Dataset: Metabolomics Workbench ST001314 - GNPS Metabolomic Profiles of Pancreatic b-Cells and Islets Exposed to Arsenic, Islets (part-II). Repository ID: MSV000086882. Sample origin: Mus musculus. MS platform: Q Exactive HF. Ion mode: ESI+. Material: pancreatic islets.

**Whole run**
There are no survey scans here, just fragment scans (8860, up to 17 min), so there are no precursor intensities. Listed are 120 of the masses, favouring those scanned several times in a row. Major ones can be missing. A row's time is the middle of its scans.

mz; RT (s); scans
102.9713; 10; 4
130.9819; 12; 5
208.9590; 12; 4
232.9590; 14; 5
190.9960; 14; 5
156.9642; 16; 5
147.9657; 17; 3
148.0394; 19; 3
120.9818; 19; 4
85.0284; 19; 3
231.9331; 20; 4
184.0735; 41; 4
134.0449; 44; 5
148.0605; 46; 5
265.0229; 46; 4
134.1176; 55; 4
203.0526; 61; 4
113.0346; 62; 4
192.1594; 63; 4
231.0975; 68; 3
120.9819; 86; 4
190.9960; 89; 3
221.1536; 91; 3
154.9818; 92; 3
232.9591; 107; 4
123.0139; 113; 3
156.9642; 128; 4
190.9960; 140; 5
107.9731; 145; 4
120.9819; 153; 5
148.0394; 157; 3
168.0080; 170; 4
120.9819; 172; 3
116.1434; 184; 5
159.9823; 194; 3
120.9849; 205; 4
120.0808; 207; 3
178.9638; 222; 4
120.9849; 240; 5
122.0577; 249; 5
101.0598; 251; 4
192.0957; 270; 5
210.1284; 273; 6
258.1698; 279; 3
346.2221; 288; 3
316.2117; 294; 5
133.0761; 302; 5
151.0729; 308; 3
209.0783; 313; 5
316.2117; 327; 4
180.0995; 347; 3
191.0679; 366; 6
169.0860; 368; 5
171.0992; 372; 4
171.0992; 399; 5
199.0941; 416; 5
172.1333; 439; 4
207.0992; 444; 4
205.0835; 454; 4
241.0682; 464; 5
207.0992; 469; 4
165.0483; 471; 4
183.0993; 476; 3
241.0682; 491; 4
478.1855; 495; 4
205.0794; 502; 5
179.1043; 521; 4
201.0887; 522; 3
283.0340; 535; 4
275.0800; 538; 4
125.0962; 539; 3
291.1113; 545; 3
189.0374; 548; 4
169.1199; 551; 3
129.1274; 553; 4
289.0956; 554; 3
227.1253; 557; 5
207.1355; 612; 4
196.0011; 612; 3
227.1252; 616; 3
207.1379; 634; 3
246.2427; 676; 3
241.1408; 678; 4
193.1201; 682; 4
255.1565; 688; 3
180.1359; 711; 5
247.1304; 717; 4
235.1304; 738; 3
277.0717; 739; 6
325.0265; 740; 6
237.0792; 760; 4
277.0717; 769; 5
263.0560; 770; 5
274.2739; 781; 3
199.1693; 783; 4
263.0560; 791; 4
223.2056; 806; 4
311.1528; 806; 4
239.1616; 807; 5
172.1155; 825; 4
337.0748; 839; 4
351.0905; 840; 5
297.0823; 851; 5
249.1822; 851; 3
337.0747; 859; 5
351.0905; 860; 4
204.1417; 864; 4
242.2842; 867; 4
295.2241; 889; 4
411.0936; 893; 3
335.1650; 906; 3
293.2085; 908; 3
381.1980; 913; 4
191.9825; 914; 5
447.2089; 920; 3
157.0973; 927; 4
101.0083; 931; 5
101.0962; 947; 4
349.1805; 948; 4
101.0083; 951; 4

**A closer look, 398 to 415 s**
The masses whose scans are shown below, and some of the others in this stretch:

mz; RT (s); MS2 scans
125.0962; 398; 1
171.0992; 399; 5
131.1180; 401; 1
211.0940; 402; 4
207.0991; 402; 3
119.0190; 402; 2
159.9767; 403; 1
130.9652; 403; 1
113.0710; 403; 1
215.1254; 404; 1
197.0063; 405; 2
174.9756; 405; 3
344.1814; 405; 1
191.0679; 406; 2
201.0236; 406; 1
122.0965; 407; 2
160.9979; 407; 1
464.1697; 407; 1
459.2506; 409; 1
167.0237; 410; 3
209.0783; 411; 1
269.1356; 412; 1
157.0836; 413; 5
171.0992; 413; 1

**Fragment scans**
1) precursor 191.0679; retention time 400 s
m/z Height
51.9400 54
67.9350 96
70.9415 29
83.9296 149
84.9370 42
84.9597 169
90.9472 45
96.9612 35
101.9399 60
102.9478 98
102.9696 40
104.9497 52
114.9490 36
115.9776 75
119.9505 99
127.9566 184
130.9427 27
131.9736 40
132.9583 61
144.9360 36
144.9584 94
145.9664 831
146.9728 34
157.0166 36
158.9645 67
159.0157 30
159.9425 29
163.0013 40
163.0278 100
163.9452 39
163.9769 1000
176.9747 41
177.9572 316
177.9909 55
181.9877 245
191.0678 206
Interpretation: Composition C9H12NaO3+; not identified further. Another ion of the same compound would help confirm this. Some main peaks are unassigned, so the spectrum may be mixed.

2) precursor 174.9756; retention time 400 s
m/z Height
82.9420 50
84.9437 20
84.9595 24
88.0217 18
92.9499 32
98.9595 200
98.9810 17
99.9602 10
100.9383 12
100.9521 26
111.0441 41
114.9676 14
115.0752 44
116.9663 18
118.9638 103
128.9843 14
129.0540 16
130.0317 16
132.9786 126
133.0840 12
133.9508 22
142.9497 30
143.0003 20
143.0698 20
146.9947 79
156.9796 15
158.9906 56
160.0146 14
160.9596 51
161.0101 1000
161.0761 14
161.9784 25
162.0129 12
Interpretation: Likely inorganic or metal-containing ion. (p = 0.80)

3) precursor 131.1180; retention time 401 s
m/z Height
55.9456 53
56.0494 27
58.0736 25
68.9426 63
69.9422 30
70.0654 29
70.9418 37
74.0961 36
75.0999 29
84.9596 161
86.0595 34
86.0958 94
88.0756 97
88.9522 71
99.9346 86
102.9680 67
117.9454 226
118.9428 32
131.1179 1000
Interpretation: Ion formula probably C6H15N2O+.

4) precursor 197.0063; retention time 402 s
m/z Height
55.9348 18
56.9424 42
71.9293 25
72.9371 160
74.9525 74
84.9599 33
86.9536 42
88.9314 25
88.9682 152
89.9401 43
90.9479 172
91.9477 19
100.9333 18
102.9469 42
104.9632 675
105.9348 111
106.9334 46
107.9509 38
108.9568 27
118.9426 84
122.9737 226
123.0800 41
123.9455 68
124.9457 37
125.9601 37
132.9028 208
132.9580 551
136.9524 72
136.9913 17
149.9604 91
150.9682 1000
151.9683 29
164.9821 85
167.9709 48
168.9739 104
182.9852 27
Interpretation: Likely inorganic or metal-containing ion. (p = 0.80)

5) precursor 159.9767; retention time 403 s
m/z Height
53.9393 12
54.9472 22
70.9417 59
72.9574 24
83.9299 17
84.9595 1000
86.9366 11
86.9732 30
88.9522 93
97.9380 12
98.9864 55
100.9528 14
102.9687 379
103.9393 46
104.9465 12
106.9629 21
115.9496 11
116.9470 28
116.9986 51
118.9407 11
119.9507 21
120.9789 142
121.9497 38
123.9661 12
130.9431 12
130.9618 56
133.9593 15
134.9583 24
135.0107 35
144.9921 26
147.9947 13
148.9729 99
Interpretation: Likely inorganic or metal-containing ion. (p = 0.80)

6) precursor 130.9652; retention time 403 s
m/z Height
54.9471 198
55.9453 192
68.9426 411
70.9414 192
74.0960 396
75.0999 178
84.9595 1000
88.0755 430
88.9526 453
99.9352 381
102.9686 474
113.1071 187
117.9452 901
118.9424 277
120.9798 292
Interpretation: Likely inorganic or metal-containing ion. (p = 0.80)

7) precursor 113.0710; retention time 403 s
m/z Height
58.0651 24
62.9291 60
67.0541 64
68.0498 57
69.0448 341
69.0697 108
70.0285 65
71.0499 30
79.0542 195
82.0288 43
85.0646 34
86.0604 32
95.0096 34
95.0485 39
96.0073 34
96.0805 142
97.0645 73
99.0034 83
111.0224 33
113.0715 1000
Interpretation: Likely formula C5H8N2O ([M+H]+, ion C5H9N2O+).

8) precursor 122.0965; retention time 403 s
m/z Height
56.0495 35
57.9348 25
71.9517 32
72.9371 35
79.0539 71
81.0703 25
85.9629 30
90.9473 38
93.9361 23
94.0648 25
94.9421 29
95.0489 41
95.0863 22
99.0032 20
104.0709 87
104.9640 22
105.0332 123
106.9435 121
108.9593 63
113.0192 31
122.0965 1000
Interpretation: Ion formula probably C8H12N+. This spectrum alone may not be enough to confirm it.

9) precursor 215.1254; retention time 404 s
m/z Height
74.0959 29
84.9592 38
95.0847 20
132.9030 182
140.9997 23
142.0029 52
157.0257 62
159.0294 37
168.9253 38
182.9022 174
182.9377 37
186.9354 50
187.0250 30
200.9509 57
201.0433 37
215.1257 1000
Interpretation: Ion formula probably C9H20NaO4+. This spectrum alone may not be enough to confirm it.

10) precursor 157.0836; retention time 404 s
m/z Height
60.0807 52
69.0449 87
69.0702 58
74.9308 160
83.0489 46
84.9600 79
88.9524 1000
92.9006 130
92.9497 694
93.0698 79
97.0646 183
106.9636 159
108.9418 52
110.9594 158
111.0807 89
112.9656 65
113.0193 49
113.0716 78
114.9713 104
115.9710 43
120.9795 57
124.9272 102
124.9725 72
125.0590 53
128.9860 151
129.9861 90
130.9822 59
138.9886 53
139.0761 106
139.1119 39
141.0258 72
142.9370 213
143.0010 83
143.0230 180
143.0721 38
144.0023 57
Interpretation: Ion formula probably C6H14NaO3+. This spectrum alone may not be enough to confirm it. Some main peaks are unassigned, so the spectrum may be mixed.

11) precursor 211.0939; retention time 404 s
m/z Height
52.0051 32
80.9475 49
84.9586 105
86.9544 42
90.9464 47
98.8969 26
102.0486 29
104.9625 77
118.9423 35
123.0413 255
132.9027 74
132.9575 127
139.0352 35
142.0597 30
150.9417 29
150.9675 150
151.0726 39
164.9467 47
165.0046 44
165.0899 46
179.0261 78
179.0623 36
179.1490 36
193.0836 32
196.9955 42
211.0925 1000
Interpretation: Mass differences fit H2O to 193.0836, C2H4O2 to 151.0726.

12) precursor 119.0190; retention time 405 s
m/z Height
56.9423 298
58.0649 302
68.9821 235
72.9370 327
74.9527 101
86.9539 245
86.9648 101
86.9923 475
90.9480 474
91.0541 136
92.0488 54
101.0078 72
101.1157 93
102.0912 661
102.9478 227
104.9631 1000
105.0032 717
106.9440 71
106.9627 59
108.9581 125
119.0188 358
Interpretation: Mass differences fit CH4O to 86.9923.

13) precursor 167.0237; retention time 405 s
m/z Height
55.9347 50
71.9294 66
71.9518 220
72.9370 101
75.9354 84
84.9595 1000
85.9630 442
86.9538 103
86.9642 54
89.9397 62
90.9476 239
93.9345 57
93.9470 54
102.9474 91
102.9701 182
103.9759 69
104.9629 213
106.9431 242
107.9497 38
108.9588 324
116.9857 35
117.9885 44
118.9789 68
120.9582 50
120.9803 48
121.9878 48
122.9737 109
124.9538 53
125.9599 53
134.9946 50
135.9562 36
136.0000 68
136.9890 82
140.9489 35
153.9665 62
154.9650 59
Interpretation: Likely inorganic or metal-containing ion. (p = 0.80)

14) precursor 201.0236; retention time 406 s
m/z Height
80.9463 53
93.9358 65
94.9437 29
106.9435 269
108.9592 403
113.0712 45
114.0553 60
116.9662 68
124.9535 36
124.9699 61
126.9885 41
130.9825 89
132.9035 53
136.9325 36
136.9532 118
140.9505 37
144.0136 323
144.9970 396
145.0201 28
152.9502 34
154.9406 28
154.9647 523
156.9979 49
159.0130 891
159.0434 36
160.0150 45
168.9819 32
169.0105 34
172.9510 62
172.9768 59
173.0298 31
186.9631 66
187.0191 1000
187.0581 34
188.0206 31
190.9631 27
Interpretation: Mass differences fit C2H2O to 159.0130.

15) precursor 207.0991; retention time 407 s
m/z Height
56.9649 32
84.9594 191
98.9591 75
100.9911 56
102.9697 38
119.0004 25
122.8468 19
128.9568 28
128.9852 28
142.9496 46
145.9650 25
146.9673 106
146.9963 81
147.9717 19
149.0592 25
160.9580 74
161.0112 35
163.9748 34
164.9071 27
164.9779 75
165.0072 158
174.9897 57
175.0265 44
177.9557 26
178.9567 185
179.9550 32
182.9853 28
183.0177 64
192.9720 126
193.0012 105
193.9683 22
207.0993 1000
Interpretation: Composition C10H16NaO3+; not identified further. Another ion of the same compound would help confirm this.

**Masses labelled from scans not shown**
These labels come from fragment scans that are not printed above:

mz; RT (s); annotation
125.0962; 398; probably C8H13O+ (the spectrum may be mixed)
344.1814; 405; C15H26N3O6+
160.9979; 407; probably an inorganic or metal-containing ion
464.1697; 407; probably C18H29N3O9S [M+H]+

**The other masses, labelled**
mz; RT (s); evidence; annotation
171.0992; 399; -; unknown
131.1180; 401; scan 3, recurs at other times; tentatively C6H15N2O+ (perhaps background, or a peak's tail)
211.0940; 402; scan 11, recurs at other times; unknown (perhaps background, or a peak's tail)
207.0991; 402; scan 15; probably C10H16NaO3+
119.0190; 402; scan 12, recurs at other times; unknown (perhaps background, or a peak's tail)
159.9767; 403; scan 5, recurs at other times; probably an inorganic or metal-containing ion (perhaps background, or a peak's tail)
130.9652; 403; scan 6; probably an inorganic or metal-containing ion
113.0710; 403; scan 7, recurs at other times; probably C5H8N2O [M+H]+ (perhaps background, or a peak's tail)
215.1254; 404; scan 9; tentatively C9H20NaO4+
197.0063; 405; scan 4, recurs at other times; probably an inorganic or metal-containing ion (perhaps background, or a peak's tail)
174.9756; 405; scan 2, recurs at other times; probably an inorganic or metal-containing ion (perhaps background, or a peak's tail)
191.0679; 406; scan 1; probably C9H12NaO3+ (the spectrum may be mixed)
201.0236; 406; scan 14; unknown
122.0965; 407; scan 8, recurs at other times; tentatively C8H12N+ (perhaps background, or a peak's tail)
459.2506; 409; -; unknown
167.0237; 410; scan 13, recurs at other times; probably an inorganic or metal-containing ion (perhaps background, or a peak's tail)
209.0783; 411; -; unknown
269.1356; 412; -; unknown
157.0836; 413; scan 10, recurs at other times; tentatively C6H14NaO3+ (the spectrum may be mixed) (perhaps background, or a peak's tail)
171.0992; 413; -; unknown